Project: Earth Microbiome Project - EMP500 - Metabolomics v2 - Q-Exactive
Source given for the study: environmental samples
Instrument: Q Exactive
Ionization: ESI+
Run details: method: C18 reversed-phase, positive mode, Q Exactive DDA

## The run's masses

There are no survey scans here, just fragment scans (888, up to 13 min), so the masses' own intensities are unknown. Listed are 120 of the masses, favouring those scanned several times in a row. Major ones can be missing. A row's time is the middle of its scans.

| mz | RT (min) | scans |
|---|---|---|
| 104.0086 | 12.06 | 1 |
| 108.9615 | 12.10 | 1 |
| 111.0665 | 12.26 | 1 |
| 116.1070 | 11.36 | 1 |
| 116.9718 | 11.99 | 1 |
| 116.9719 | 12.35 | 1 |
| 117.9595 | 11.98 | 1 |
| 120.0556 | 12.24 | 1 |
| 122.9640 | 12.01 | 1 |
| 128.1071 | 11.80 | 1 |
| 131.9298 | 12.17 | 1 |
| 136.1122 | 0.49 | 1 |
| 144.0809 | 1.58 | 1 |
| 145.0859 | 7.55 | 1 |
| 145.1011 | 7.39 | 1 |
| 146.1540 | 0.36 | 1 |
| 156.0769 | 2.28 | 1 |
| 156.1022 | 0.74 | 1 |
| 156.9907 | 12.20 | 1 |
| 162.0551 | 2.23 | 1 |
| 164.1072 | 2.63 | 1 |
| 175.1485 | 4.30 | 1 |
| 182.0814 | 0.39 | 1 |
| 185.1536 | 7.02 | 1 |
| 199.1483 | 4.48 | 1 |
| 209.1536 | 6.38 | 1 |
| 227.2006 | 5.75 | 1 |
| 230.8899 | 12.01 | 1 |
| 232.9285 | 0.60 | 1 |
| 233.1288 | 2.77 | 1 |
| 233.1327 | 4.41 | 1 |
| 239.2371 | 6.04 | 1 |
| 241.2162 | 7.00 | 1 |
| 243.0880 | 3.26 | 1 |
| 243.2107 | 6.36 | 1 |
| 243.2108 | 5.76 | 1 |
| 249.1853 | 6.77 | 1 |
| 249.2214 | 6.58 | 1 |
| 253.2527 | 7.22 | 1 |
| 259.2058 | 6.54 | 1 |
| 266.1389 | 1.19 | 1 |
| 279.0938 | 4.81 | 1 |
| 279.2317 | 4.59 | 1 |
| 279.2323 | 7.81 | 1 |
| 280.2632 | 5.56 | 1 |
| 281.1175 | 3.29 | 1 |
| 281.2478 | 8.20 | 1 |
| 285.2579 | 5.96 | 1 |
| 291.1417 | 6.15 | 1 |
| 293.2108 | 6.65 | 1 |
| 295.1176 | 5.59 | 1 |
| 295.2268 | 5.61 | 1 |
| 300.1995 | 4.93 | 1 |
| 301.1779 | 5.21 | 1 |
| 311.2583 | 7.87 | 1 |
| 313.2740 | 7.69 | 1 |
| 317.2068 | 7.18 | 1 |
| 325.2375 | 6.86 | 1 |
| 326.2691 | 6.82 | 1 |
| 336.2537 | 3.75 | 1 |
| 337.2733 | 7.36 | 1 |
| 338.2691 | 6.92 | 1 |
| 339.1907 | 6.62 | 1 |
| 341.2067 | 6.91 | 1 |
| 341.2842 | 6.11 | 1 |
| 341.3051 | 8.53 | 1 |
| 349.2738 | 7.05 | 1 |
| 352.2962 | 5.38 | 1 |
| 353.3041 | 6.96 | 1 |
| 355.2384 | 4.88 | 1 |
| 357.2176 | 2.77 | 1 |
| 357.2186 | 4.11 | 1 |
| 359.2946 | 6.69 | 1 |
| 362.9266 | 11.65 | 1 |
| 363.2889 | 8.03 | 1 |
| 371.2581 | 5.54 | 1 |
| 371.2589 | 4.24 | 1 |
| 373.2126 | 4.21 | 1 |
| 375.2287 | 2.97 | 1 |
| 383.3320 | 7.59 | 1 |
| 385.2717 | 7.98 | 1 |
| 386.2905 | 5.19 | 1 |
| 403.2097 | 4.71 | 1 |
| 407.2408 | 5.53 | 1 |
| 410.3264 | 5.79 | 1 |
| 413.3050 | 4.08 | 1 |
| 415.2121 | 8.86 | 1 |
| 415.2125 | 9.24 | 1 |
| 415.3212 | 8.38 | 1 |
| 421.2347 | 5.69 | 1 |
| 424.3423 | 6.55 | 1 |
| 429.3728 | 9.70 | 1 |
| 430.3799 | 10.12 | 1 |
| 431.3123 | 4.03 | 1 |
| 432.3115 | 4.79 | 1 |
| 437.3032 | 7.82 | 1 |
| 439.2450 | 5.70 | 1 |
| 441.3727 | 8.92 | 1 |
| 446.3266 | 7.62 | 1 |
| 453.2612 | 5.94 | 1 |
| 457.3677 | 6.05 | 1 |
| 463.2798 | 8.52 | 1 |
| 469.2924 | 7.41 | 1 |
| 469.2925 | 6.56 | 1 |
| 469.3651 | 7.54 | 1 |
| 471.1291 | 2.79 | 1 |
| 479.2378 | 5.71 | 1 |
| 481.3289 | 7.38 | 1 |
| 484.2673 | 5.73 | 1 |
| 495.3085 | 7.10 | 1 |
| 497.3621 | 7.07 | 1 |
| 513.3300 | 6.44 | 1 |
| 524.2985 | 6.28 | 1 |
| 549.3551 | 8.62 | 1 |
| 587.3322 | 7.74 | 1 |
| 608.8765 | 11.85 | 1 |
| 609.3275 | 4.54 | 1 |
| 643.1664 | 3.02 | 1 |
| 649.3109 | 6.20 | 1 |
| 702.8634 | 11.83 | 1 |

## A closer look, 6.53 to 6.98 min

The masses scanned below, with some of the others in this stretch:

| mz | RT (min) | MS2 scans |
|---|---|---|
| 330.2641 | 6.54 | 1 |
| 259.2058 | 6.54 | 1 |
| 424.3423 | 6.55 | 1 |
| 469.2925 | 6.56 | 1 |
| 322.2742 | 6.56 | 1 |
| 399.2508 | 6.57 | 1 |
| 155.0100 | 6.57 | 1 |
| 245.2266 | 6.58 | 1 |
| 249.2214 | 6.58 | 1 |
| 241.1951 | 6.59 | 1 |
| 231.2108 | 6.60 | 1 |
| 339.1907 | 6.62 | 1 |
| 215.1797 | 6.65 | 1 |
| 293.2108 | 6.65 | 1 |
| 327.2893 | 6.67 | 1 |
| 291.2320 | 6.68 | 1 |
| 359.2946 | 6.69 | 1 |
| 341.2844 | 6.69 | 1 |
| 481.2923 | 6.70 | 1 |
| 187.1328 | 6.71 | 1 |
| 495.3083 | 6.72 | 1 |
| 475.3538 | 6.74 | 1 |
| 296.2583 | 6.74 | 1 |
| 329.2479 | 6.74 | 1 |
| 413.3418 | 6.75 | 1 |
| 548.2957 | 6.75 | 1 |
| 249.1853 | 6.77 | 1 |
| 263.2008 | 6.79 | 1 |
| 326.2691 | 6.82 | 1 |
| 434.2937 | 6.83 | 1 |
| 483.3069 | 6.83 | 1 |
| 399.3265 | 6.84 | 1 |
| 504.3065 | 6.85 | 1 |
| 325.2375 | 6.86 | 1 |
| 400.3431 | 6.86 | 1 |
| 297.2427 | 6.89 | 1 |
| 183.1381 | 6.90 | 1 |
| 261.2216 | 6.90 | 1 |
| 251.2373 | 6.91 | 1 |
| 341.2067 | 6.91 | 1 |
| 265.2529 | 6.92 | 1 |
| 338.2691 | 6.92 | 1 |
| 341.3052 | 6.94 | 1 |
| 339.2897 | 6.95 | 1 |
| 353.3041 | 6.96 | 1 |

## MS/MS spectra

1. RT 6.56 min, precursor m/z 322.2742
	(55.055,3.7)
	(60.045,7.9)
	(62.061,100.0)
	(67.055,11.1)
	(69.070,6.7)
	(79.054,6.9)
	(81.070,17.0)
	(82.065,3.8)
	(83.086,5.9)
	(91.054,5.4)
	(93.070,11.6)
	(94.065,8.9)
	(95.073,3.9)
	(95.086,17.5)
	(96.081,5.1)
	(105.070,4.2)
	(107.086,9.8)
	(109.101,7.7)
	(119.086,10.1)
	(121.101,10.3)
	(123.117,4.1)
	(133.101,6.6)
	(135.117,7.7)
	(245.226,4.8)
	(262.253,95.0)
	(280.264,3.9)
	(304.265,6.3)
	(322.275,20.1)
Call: Assigned ions: 262.253 C18H32N+, 62.061 C2H8NO+. Lipid: NAE 18:3 (C20H35NO2, [M+H]+). Double-bond position and branching are not determined.

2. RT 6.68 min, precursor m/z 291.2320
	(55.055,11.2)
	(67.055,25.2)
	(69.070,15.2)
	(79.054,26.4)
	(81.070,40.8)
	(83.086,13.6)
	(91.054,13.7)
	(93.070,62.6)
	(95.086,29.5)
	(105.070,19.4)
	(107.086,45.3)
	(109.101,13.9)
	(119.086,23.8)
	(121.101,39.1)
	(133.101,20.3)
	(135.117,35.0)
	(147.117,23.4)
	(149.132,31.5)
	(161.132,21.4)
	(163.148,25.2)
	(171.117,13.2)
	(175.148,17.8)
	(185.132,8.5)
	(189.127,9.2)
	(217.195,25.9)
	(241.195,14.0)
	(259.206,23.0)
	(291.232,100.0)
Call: Fragments: 121.101 C9H13+, 107.086 C8H11+, 93.070 C7H9+, 81.070 C6H9+. Ion formula C19H31O2+; adduct and structure open. (p = 1.00) Class: Fatty Acyls.

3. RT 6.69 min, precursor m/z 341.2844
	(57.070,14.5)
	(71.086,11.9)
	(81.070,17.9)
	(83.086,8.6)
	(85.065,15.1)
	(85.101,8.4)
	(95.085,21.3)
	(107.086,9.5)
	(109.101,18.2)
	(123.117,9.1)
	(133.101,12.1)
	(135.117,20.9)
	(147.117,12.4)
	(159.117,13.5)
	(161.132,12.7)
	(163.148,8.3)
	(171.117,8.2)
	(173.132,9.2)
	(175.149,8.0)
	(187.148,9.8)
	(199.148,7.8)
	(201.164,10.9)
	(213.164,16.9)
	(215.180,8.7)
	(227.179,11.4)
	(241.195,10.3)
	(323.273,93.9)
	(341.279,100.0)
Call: Losses: H2O (water) to 323.273. [M+H-2H2O]+, C24H40O3, CC(CCC(=O)O)C1CCC2C3CCC4CC(O)CCC4(C)C3CCC12C, Lithocholic acid [level 2]. Class: Lipids and lipid-like molecules / Steroids and steroid derivatives.

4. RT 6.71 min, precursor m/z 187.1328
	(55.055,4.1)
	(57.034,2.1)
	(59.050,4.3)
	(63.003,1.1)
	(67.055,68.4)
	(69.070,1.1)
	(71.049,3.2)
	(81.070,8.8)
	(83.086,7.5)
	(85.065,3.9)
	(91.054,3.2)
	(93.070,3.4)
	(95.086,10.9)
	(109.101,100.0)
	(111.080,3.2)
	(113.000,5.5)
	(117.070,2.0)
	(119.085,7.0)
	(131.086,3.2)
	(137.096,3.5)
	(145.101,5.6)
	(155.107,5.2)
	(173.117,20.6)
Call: Fragments: 173.117 C9H17O3+, 109.101 C8H13+, 95.086 C7H11+, 67.055 C5H7+. C10H19O3+; most likely C10H18O3 as [M+H]+. No structure assigned. (p = 0.99).
Ranked candidates for C10H18O3 [M+H]+:
  0.22 Methyl 9-oxononanoate, COC(=O)CCCCCCCC=O
  0.78 other

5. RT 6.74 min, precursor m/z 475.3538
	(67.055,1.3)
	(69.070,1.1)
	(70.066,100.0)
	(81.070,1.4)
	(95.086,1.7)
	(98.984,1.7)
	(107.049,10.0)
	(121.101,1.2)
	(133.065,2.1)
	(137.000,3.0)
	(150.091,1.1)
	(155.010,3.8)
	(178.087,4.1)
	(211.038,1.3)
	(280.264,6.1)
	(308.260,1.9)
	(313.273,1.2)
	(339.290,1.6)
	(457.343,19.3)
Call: Assigned product ions: 457.343 C28H45N2O3+, 280.264 C18H34NO+, 178.087 C10H12NO2+, 107.049 C7H7O+, 70.066 C4H8N+. Tentative composition C28H47N2O4+. (p = 0.78)

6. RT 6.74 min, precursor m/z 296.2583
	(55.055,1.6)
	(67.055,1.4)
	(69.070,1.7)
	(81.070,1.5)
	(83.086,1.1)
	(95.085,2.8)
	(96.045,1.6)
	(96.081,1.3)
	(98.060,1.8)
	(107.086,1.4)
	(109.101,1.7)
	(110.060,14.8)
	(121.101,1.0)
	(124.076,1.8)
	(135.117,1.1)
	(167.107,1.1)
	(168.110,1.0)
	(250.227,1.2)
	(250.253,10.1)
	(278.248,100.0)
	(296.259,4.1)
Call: Peaks explained: 278.248 C18H32NO+, 250.253 C17H32N+, 110.060 C6H8NO+. Ion formula C18H34NO2+; adduct and structure open. (p = 0.99)

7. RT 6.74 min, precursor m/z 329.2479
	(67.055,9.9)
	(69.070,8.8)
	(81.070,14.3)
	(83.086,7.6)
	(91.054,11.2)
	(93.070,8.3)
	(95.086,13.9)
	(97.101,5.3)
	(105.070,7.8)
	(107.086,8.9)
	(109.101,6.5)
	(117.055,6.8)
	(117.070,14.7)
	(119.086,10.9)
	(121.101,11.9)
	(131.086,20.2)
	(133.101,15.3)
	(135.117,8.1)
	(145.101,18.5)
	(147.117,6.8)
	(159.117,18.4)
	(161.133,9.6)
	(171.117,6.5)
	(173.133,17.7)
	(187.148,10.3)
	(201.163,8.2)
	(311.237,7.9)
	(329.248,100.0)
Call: Fragments: 173.133 C13H17+, 159.117 C12H15+, 145.101 C11H13+, 131.086 C10H11+. Ion formula C22H33O2+; adduct and structure open. (p = 1.00)

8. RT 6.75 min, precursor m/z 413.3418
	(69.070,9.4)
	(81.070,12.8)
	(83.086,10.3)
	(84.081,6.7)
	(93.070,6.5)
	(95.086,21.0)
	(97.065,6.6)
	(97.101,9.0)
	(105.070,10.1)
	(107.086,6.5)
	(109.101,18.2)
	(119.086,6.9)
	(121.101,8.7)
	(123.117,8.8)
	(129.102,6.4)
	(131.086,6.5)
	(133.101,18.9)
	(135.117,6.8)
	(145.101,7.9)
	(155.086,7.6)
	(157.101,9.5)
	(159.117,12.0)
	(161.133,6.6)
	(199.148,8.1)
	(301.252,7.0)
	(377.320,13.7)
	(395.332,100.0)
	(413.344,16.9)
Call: Assigned product ions: 395.332 C28H43O+, 95.086 C7H11+. Ion formula C28H45O2+; adduct and structure open. (p = 1.00).
Ranked candidates for C28H44O2 [M+H]+:
  0.06 1alpha-hydroxyvitamin D2, C=C1C(=CC=C2CCCC3(C)C2CCC3C(C)C=CC(C)C(C)C)CC(O)CC1O
  0.05 3beta-hydroxyergosta-8,24(28)-dien-7-one, C=C(CCC(C)C1CCC2C3=C(CCC21C)C1(C)CCC(O)CC1CC3=O)C(C)C
  0.89 other

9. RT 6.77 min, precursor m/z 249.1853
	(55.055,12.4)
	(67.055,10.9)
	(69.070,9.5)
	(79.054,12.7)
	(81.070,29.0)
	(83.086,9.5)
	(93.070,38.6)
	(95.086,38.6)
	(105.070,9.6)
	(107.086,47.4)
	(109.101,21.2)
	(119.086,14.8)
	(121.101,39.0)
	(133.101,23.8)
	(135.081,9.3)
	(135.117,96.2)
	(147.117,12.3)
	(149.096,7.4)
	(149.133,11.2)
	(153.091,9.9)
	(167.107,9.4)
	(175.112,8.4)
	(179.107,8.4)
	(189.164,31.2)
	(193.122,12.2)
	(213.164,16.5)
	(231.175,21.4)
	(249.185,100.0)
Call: Fragment formulas: 135.117 C10H15+, 121.101 C9H13+, 107.086 C8H11+. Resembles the [M+H-H2O]+ spectrum of FA 18:3;O (m/z 277.2162); the precursor differs by -C2H4. Ion formula C16H25O2+. Treat the relationship as a lead only.

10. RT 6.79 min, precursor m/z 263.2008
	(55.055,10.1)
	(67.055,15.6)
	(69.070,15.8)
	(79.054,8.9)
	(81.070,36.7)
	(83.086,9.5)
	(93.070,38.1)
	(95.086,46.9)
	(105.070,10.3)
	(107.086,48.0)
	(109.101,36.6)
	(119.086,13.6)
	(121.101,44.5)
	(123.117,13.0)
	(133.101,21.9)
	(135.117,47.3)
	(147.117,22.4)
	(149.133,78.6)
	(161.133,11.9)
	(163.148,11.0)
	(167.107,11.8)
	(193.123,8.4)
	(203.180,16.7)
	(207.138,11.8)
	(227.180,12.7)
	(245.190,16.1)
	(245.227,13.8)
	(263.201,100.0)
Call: Fragment formulas: 149.133 C11H17+, 107.086 C8H11+. Ion formula C17H27O2+; adduct and structure open. (p = 1.00)

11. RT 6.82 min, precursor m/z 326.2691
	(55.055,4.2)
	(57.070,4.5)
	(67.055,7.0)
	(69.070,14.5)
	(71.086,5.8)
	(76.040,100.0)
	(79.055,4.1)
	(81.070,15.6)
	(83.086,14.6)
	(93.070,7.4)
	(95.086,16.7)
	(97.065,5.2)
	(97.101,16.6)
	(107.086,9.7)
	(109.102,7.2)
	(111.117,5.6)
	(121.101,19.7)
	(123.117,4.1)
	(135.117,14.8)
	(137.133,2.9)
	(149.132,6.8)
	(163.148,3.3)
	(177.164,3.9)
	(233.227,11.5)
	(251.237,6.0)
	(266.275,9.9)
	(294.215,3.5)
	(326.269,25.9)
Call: Fragments: 121.101 C9H13+, 76.040 C2H6NO2+. Ion formula C19H36NO3+; adduct and structure open. (p = 1.00) Class: Carboxylic acids and derivatives.

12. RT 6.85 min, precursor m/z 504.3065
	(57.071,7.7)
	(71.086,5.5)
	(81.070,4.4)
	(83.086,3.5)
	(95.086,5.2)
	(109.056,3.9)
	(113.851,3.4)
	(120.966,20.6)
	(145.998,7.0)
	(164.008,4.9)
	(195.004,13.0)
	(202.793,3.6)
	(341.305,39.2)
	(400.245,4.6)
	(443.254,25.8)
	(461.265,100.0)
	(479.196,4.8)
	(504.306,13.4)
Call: Peaks explained: 461.265 C21H43NaO7P+, 443.254 C21H41NaO6P+, 341.305 C21H41O3+. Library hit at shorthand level: LPE 18:0 | C23H48NO7P | [M+Na]+.

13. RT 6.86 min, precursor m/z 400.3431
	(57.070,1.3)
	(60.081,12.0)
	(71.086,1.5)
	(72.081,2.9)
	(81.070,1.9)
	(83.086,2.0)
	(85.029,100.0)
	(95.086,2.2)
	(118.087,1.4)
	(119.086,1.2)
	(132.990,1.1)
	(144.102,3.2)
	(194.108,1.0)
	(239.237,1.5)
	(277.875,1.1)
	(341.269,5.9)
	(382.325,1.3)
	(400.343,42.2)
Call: Assigned ions: 341.269 C20H37O4+, 85.029 C4H5O2+, 60.081 C3H10N+. Ion formula C23H46NO4+; adduct and structure open. (p = 1.00) Class: Fatty Acyls.

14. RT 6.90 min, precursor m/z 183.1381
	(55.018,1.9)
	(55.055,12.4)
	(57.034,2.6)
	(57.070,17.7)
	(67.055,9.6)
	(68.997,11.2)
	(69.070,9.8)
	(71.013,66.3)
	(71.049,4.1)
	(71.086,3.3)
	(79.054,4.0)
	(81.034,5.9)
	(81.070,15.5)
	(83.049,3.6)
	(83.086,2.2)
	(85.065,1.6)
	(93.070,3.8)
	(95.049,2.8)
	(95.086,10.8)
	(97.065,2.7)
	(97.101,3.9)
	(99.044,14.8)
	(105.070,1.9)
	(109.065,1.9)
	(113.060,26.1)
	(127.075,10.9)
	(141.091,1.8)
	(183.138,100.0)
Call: Assigned ions: 113.060 C6H9O2+, 99.044 C5H7O2+, 81.070 C6H9+, 71.013 C3H3O2+, 57.070 C4H9+, 55.055 C4H7+. Ion formula C11H19O2+; adduct and structure open. (p = 1.00)

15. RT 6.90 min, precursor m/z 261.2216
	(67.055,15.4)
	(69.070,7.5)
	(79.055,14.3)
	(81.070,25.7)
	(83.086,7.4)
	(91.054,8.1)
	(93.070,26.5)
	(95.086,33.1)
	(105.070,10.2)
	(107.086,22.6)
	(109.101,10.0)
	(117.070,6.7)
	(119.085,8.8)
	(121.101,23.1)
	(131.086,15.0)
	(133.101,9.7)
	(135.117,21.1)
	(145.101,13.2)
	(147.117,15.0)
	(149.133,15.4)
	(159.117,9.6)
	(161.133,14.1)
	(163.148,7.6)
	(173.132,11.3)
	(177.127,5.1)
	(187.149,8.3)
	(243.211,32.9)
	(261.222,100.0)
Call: Peaks explained: 243.211 C18H27+, 95.086 C7H11+, 93.070 C7H9+. Ion formula C18H29O+; adduct and structure open. (p = 1.00)

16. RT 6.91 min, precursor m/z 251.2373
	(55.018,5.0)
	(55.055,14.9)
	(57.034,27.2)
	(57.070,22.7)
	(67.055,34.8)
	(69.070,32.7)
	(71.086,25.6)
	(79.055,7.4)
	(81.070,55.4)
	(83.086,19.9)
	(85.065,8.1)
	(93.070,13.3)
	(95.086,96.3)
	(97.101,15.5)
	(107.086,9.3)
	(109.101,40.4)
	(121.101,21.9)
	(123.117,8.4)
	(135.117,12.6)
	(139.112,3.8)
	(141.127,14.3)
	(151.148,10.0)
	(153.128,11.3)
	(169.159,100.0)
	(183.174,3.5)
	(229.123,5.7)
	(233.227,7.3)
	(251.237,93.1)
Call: Peaks explained: 169.159 C11H21O+, 95.086 C7H11+. C17H31O+; most likely C17H30O as [M+H]+. No structure assigned. (p = 0.85). Class: Organooxygen compounds.
Ranked candidates for C17H30O [M+H]+:
  0.11 CCCCCCCCC(=O)C=CC1CCCCC1 (in silico)
  0.89 other

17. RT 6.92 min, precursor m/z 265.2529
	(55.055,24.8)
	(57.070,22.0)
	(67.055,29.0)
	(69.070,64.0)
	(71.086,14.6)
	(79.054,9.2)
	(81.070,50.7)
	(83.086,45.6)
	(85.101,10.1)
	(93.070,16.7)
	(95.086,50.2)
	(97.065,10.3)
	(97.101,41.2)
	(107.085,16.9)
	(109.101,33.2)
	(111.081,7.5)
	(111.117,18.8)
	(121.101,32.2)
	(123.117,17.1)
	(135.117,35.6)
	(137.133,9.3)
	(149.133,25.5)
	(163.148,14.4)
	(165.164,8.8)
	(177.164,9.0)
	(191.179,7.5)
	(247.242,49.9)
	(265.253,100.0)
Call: C18H34O2, seen as [M+H-H2O]+: FA 18:1.

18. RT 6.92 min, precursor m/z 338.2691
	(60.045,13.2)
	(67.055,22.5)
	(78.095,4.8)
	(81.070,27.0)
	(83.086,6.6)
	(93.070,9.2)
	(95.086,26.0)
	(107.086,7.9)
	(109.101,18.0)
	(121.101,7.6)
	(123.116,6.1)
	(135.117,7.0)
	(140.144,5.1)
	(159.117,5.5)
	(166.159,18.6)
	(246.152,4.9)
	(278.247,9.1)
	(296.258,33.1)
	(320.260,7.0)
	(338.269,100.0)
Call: Fragments: 296.258 C18H34NO2+, 81.070 C6H9+. Ion formula C20H36NO3+; adduct and structure open. (p = 0.99)

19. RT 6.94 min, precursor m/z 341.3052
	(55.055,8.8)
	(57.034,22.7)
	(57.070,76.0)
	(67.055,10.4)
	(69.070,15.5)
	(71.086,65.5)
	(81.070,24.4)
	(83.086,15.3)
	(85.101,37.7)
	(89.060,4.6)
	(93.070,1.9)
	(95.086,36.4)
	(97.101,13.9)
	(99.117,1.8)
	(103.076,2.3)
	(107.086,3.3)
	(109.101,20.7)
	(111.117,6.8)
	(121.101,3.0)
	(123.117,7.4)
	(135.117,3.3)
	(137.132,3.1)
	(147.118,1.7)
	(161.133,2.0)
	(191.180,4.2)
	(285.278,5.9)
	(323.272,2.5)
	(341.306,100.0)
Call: Assigned product ions: 95.086 C7H11+, 85.101 C6H13+, 81.070 C6H9+, 71.086 C5H11+, 57.070 C4H9+, 57.034 C3H5O+. Ion formula C21H41O3+; adduct and structure open. (p = 1.00) Class: Glycerolipids.

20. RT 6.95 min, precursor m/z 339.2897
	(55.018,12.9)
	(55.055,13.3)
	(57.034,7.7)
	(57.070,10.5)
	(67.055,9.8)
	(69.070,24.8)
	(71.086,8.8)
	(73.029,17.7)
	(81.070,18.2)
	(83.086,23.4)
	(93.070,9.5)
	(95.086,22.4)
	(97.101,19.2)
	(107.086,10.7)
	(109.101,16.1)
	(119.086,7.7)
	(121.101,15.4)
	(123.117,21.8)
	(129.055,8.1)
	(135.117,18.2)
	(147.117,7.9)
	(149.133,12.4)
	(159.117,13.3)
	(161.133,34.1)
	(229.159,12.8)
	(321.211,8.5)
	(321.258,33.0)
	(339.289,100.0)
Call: Fragments: 161.133 C12H17+, 95.086 C7H11+, 83.086 C6H11+, 69.070 C5H9+. Ion formula C21H39O3+; adduct and structure open. (p = 0.99)

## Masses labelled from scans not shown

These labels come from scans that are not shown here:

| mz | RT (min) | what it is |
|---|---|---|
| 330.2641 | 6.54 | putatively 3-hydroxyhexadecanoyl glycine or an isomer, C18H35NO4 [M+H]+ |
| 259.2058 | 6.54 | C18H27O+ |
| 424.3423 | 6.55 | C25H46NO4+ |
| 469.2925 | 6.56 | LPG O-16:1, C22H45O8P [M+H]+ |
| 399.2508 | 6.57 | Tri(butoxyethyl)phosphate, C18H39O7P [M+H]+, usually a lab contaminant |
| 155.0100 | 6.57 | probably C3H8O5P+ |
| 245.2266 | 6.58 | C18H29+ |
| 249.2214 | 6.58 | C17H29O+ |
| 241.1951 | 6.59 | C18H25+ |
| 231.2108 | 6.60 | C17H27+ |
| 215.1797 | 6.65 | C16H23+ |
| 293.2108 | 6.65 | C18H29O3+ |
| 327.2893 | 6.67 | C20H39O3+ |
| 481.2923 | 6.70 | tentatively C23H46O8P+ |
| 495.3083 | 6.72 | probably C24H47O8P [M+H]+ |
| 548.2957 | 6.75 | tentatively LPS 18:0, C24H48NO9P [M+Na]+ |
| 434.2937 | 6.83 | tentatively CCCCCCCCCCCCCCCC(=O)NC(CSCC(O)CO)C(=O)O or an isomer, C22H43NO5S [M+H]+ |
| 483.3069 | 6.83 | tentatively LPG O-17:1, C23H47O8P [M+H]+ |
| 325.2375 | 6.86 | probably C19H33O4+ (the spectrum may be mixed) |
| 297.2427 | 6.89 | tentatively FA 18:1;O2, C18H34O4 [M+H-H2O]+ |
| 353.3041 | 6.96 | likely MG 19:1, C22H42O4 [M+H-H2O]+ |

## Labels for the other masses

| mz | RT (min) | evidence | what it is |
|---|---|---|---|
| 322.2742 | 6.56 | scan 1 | NAE 18:3, C20H35NO2 [M+H]+ |
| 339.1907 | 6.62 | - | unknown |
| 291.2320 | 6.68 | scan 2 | C19H31O2+ |
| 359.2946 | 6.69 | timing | probably [M+H-H2O]+ of the molecule that gives 341.2844 (putatively Lithocholic acid) |
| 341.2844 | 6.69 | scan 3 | putatively Lithocholic acid, C24H40O3 [M+H-2H2O]+ |
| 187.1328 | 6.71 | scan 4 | probably C10H18O3 [M+H]+ |
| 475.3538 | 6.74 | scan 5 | tentatively C28H47N2O4+ |
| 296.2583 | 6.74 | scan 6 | C18H34NO2+ |
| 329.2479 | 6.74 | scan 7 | C22H33O2+ |
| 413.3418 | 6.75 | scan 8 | C28H45O2+ |
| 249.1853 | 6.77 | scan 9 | C16H25O2+ |
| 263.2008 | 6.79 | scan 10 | C17H27O2+ |
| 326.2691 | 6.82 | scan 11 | C19H36NO3+ |
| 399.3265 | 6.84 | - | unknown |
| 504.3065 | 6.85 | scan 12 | putatively LPE 18:0, C23H48NO7P [M+Na]+ |
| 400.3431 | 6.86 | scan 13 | C23H46NO4+ |
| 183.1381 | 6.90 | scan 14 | C11H19O2+ |
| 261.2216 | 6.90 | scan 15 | C18H29O+ |
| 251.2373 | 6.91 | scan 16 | probably C17H30O [M+H]+ |
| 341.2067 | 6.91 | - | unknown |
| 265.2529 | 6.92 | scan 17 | putatively FA 18:1, C18H34O2 [M+H-H2O]+ |
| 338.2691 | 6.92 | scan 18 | C20H36NO3+ |
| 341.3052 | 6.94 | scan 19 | C21H41O3+ |
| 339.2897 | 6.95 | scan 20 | C21H39O3+ |

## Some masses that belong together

- At 6.69 min, 2 masses probably come from one molecule, putatively Lithocholic acid (C24H40O3): 341.2844 [M+H-2H2O]+ and 359.2946 [M+H-H2O]+.